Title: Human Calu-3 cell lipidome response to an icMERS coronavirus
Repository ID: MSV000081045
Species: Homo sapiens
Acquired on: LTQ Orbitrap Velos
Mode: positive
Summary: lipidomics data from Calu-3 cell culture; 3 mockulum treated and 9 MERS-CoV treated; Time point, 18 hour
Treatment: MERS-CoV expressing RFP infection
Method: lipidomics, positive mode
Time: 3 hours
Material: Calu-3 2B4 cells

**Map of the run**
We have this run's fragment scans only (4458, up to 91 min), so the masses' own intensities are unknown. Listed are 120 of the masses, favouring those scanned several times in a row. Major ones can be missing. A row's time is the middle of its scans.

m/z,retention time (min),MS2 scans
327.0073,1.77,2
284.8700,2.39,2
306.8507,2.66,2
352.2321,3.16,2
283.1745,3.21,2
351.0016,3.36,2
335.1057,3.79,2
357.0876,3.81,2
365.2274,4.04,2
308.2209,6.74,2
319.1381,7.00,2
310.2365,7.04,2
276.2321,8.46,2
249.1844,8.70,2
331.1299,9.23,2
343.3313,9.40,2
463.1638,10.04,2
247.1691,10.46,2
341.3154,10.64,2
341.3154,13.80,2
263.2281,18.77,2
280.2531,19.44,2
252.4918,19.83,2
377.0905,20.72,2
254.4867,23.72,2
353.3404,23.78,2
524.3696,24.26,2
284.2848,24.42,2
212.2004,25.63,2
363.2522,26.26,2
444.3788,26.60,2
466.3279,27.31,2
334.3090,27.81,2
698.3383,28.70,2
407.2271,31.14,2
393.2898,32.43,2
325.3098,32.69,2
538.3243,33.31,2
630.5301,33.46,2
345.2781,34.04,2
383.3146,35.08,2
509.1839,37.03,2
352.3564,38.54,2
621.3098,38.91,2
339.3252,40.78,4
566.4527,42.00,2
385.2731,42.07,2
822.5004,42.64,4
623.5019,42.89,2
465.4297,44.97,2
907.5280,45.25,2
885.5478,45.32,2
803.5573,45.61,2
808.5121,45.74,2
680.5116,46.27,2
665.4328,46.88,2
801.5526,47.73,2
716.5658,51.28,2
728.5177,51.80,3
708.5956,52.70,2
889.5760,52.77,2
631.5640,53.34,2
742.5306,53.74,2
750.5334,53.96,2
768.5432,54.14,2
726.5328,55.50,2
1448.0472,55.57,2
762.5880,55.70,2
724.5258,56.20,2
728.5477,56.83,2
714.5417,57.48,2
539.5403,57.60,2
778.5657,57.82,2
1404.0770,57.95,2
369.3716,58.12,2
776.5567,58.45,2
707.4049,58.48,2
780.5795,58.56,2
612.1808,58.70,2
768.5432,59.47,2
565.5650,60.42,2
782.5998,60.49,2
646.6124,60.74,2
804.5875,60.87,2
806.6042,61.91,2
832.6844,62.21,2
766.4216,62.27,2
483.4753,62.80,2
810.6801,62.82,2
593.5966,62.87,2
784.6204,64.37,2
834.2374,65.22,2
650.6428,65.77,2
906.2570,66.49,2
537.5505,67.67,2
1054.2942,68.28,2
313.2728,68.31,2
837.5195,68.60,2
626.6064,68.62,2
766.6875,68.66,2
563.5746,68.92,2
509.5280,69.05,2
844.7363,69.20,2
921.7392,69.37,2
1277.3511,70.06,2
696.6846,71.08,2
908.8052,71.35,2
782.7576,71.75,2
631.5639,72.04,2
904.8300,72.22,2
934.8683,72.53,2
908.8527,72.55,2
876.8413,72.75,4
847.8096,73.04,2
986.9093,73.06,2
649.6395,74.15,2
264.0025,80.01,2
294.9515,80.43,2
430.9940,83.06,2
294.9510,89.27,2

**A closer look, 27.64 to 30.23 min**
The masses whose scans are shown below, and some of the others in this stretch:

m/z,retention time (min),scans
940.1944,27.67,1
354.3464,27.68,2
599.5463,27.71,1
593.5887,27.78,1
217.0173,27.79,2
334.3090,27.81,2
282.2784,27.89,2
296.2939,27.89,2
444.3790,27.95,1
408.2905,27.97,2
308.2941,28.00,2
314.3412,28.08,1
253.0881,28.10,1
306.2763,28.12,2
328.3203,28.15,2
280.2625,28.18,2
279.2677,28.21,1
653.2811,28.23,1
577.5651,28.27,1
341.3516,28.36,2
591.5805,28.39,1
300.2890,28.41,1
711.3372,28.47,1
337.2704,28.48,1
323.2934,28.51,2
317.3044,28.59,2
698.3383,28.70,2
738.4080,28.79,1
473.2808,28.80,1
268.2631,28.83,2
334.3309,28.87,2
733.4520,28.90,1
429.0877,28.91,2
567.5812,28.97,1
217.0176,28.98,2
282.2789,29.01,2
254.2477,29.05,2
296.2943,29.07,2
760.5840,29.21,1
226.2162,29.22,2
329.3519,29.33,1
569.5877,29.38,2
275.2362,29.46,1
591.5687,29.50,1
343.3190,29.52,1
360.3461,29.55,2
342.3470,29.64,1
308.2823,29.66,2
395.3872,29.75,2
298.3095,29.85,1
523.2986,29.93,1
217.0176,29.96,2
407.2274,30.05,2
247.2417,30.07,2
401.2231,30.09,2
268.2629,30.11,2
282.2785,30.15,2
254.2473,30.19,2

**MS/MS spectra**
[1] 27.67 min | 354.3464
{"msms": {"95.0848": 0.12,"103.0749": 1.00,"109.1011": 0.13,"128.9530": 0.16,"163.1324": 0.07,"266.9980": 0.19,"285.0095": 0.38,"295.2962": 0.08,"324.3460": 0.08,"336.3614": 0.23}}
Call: Fragments with one fitting formula: 109.1011 C8H13+, 95.0848 C7H11+. Formula: undetermined. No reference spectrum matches.

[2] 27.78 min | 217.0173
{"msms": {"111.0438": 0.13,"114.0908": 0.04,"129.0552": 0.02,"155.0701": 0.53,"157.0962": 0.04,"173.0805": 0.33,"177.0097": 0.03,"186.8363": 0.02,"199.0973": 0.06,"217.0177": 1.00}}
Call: Fragments with one fitting formula: 111.0438 C6H7O2+. Formula: undetermined. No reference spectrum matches.

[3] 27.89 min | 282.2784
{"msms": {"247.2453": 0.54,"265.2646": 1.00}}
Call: Tentative composition C18H36NO+. Some main peaks are unassigned, so the spectrum may be mixed.

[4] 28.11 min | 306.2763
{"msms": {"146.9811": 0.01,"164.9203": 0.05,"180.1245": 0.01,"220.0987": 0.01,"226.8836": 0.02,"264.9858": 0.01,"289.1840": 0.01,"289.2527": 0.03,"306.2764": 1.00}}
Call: Tentative composition C18H37NNaO+. This ion alone may not settle the call.

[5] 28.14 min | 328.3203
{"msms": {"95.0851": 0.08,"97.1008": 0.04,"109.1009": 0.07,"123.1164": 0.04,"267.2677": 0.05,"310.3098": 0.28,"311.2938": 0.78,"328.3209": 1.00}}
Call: [M+H]+ of C20H41NO2; probably NAE 18:0, CCCCCCCCCCCCCCCCCC(=O)NCCO or a near isomer. (p = 0.70). Likely class: Organonitrogen compounds.
Peaks:
  328.3209 = precursor
  311.2938 = C20H39O2+ loss of NH3
  310.3098 = C20H40NO+ loss of H2O
  267.2677 = C18H35O+ loss of C2H7NO
  123.1164 = C9H15+
  109.1009 = C8H13+
  97.1008 = C7H13+
  95.0851 = C7H11+

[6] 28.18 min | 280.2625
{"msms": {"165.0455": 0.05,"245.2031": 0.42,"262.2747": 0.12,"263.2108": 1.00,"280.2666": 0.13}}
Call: Ion formula C18H34NO+; adduct and structure open. A better scan would help confirm this. Some main peaks are unassigned, so the spectrum may be mixed.

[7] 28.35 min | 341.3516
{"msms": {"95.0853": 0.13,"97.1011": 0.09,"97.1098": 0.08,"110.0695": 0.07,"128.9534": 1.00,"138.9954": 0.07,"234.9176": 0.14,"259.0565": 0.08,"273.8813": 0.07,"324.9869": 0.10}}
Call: Fragments with one fitting formula: 97.1011 C7H13+, 95.0853 C7H11+. Formula: undetermined. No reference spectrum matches.

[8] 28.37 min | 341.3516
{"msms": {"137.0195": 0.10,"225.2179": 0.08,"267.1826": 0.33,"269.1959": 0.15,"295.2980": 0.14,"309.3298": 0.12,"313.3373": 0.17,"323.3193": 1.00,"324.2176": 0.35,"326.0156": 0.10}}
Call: Formula: undetermined. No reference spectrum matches.

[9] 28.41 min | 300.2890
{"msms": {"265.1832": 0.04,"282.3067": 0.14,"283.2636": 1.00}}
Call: Ion formula C18H38NO2+; adduct and structure open. (p = 0.99).
Peaks:
  283.2636 = C18H35O2+ loss of NH3

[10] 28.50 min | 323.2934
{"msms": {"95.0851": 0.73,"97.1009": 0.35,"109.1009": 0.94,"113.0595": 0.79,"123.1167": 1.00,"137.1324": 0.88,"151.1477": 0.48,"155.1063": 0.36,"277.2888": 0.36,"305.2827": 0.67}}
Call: C21H39O2+; most likely C21H38O2 as [M+H]+. No structure assigned. (p = 0.80).
Structure candidates for C21H38O2 [M+H]+, most likely first:
  0.16 3-Hexadecyl-5-methylfuran-2(5H)-one, CCCCCCCCCCCCCCCCC1=CC(C)OC1=O
  0.84 none of these
Peaks:
  305.2827 = C21H37O+ loss of H2O
  277.2888 = C20H37+ loss of CH2O2
  155.1063 = C9H15O2+
  151.1477 = C11H19+
  137.1324 = C10H17+
  123.1167 = C9H15+
  113.0595 = C6H9O2+
  109.1009 = C8H13+
  97.1009 = C7H13+
  95.0851 = C7H11+

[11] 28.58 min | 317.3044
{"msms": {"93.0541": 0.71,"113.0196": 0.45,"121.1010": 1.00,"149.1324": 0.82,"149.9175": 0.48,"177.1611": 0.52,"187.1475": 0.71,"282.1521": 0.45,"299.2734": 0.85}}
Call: C19H41O3+; most likely C19H40O3 as [M+H]+. No structure assigned.

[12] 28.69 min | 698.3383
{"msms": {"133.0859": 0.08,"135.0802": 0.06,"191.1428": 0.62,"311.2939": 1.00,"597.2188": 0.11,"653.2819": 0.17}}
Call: Precursor loses C2H7N to 653.2819. Fragments with one fitting formula: 135.0802 C9H11O+, 133.0859 C6H13O3+. Ranked ion formulas (unconfirmed): C34H52NO14+ 0.23. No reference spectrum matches.

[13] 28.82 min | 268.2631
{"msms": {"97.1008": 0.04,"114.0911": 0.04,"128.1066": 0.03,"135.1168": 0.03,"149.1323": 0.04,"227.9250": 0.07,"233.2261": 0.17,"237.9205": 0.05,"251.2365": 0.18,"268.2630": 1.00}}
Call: Likely the lipid FA 17:1 amide (C17H33NO, [M+H]+). (p = 0.80).
Peaks:
  268.2630 = precursor
  251.2365 = C17H31O+ loss of NH3
  233.2261 = C17H29+ loss of H2O + NH3
  135.1168 = C10H15+
  128.1066 = C7H14NO+
  114.0911 = C6H12NO+
  97.1008 = C7H13+

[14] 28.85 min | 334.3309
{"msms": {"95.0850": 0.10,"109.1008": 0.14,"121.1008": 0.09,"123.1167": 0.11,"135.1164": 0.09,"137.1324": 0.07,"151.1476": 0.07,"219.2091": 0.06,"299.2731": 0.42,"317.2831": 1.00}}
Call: Fragments with one fitting formula: 123.1167 C9H15+, 121.1008 C9H13+, 109.1008 C8H13+, 95.0850 C7H11+. Formula: undetermined. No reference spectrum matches.

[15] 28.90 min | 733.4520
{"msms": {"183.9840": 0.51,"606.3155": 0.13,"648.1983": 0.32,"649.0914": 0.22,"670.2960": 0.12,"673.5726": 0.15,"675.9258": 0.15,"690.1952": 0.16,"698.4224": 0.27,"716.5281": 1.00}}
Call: Tentative composition C41H65O11+. A better scan would help confirm this. Some main peaks are unassigned, so the spectrum may be mixed.

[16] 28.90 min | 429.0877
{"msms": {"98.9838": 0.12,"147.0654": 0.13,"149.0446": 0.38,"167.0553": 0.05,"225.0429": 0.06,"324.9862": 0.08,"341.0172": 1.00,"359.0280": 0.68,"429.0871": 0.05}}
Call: Reads as siloxane background ion. (p = 0.95)

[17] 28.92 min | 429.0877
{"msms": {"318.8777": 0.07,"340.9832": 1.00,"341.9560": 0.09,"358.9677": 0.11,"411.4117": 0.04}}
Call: Reads as siloxane background ion. A better scan would help confirm this. (p = 0.93)

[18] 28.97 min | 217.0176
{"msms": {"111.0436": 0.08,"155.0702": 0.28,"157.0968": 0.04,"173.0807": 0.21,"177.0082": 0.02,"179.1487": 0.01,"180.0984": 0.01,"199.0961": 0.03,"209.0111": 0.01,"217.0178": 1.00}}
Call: Formula: undetermined. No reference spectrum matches.

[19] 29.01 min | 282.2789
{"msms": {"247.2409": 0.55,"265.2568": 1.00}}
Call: Ion formula C18H36NO+; adduct and structure open. Some main peaks are unassigned, so the spectrum may be mixed.

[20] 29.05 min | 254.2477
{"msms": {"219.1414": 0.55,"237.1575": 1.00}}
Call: Ion formula C16H32NO+; adduct and structure open. A better scan would help confirm this. Some main peaks are unassigned, so the spectrum may be mixed.

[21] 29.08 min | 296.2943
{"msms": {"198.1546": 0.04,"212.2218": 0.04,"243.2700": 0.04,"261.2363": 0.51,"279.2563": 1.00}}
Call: Tentative composition C19H38NO+.

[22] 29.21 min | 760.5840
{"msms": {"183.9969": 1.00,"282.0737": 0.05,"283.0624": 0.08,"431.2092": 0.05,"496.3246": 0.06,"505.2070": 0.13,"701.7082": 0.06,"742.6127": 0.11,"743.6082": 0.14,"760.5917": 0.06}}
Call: Tentative composition C42H83NO8P+. Some main peaks are unassigned, so the spectrum may be mixed.

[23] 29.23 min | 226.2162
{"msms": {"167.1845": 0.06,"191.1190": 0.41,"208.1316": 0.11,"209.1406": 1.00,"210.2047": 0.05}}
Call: Ion formula C14H28NO+; adduct and structure open. A better scan would help confirm this. Some main peaks are unassigned, so the spectrum may be mixed.

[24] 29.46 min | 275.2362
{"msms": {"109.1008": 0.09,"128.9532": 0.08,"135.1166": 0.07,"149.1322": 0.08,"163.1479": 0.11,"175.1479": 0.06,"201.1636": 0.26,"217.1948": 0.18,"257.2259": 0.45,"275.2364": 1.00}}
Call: Ion formula C19H31O+; adduct and structure open. (p = 1.00).
Peaks:
  275.2364 = precursor
  257.2259 = C19H29+ loss of H2O
  217.1948 = C16H25+ loss of C3H6O
  201.1636 = C15H21+ loss of C4H10O
  175.1479 = C13H19+
  163.1479 = C12H19+
  149.1322 = C11H17+
  135.1166 = C10H15+
  109.1008 = C8H13+

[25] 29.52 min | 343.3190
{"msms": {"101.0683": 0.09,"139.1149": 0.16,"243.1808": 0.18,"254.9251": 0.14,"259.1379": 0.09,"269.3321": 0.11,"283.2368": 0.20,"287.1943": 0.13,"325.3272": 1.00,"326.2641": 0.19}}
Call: Tentative composition C21H43O3+. A better scan would help confirm this. Some main peaks are unassigned, so the spectrum may be mixed.

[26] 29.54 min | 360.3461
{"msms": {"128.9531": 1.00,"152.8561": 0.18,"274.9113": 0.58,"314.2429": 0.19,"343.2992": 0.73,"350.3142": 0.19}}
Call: Tentative composition C21H46NO3+. A better scan would help confirm this.

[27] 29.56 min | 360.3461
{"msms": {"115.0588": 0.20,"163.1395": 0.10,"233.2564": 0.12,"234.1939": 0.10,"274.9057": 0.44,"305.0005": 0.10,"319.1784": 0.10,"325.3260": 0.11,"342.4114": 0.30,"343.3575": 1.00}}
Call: Tentative composition C21H46NO3+. Some main peaks are unassigned, so the spectrum may be mixed.

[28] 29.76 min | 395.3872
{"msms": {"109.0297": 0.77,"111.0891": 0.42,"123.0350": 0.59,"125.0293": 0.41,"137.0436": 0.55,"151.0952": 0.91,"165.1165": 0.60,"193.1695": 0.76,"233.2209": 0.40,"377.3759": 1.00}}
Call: A weak lead: FA 26:1, C26H50O2, [M+H]+. Some main peaks are unassigned, so the spectrum may be mixed.

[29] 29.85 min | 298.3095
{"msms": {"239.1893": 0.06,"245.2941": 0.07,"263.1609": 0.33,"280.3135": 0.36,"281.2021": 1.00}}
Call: Ion formula C19H40NO+; adduct and structure open.

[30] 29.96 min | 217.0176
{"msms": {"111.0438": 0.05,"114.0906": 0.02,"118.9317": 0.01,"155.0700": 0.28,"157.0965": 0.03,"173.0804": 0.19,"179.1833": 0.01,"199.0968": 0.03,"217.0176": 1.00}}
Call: Fragments with one fitting formula: 111.0438 C6H7O2+. Formula: undetermined. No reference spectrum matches.

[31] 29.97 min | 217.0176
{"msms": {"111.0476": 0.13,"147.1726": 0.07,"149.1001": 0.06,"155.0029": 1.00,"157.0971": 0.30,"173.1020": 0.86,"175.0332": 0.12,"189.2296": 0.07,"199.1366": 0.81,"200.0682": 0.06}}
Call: Formula: undetermined. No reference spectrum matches.

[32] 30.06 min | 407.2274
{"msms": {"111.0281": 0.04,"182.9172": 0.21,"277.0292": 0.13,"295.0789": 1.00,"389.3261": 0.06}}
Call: Ion formula C20H39O4S2+; adduct and structure open. A better scan would help confirm this. Some main peaks are unassigned, so the spectrum may be mixed.

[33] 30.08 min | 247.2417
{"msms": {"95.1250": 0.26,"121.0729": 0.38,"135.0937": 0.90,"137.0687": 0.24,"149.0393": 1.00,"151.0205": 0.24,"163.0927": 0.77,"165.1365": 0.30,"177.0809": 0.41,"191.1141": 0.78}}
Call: Ion formula C18H31+; adduct and structure open. A better scan would help confirm this. Some main peaks are unassigned, so the spectrum may be mixed.

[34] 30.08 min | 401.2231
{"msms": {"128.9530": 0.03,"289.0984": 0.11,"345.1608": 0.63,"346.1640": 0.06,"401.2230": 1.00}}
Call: Precursor loses C4H8 to 345.1608. Ranked ion formulas (unconfirmed): C24H34O3P+ 0.11. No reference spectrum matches.

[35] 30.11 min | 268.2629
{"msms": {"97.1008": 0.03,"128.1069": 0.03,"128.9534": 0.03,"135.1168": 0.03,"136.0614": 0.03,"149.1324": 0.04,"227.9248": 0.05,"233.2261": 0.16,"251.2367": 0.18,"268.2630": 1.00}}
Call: A weak lead: FA 17:1 amide, C17H33NO, [M+H]+. (p = 0.59).
Peaks:
  268.2630 = precursor
  251.2367 = C17H31O+ loss of NH3
  233.2261 = C17H29+ loss of H2O + NH3
  135.1168 = C10H15+
  128.1069 = C7H14NO+
  97.1008 = C7H13+

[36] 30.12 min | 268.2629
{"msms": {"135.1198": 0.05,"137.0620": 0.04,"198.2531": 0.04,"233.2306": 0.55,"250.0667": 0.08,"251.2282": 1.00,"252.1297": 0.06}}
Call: Ion formula C17H34NO+; adduct and structure open. A better scan would help confirm this. Some main peaks are unassigned, so the spectrum may be mixed.

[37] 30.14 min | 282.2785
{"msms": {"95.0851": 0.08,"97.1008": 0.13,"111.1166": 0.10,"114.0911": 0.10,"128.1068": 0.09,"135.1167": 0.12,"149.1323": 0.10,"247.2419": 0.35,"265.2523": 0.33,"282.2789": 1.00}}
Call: A weak lead: FA 18:1 amide, C18H35NO, [M+H]+. (p = 0.61).
Peaks:
  282.2789 = precursor
  265.2523 = C18H33O+ loss of NH3
  247.2419 = C18H31+ loss of H2O + NH3
  149.1323 = C11H17+
  135.1167 = C10H15+
  128.1068 = C7H14NO+
  114.0911 = C6H12NO+
  111.1166 = C8H15+
  97.1008 = C7H13+
  95.0851 = C7H11+

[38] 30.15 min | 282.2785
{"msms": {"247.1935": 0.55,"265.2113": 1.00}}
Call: Tentative composition C18H36NO+. A better scan would help confirm this. Some main peaks are unassigned, so the spectrum may be mixed.

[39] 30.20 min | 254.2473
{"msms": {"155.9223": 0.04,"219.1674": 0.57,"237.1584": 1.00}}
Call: Ion formula C16H32NO+; adduct and structure open. A better scan would help confirm this. Some main peaks are unassigned, so the spectrum may be mixed.

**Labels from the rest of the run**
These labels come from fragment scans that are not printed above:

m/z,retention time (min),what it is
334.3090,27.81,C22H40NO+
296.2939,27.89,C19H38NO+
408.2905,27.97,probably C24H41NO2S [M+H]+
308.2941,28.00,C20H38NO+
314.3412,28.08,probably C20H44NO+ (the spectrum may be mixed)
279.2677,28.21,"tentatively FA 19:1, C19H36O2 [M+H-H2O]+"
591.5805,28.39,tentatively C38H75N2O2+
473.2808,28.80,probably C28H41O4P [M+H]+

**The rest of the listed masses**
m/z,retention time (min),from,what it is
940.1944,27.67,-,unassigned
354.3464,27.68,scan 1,unassigned
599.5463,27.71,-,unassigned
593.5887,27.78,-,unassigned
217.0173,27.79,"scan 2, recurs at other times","unassigned (perhaps background, or a peak's tail)"
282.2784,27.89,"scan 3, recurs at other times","tentatively C18H36NO+ (the spectrum may be mixed) (perhaps background, or a peak's tail)"
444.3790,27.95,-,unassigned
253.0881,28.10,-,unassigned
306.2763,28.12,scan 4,tentatively C18H37NNaO+
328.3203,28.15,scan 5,"likely NAE 18:0 or an isomer, C20H41NO2 [M+H]+"
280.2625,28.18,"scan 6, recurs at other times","probably C18H34NO+ (the spectrum may be mixed) (perhaps background, or a peak's tail)"
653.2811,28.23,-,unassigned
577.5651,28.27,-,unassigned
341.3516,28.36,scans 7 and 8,unassigned
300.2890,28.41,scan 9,C18H38NO2+
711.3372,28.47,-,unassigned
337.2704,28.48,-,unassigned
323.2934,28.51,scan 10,probably C21H38O2 [M+H]+
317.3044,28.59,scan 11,probably C19H40O3 [M+H]+
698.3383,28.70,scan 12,unassigned
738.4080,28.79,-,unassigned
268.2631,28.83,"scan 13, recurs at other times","likely FA 17:1 amide, C17H33NO [M+H]+, usually a lab contaminant (perhaps background, or a peak's tail)"
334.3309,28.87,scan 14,unassigned
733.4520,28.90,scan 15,tentatively C41H65O11+ (the spectrum may be mixed)
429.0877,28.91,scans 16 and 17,probably a siloxane background ion
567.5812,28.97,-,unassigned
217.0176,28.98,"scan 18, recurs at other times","unassigned (perhaps background, or a peak's tail)"
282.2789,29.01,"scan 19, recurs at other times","probably C18H36NO+ (the spectrum may be mixed) (perhaps background, or a peak's tail)"
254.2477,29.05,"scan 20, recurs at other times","probably C16H32NO+ (the spectrum may be mixed) (perhaps background, or a peak's tail)"
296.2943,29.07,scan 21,tentatively C19H38NO+
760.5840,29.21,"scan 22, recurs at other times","tentatively C42H83NO8P+ (the spectrum may be mixed) (perhaps background, or a peak's tail)"
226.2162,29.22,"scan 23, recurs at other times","probably C14H28NO+ (the spectrum may be mixed) (perhaps background, or a peak's tail)"
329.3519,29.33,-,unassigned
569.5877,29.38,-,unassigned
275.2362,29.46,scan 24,C19H31O+
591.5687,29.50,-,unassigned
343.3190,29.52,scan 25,tentatively C21H43O3+ (the spectrum may be mixed)
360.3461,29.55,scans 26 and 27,tentatively C21H46NO3+
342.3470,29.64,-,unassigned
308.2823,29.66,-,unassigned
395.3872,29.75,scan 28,"tentatively FA 26:1, C26H50O2 [M+H]+ (the spectrum may be mixed)"
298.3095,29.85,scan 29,probably C19H40NO+
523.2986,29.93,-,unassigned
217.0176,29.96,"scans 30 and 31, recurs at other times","unassigned (perhaps background, or a peak's tail)"
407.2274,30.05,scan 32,probably C20H39O4S2+ (the spectrum may be mixed)
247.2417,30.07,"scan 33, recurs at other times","probably C18H31+ (the spectrum may be mixed) (perhaps background, or a peak's tail)"
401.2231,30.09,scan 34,unassigned
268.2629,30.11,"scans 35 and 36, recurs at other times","tentatively FA 17:1 amide, C17H33NO [M+H]+, usually a lab contaminant (perhaps background, or a peak's tail)"
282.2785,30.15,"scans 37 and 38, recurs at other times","tentatively FA 18:1 amide, C18H35NO [M+H]+, usually a lab contaminant (perhaps background, or a peak's tail)"
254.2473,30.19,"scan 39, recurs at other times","probably C16H32NO+ (the spectrum may be mixed) (perhaps background, or a peak's tail)"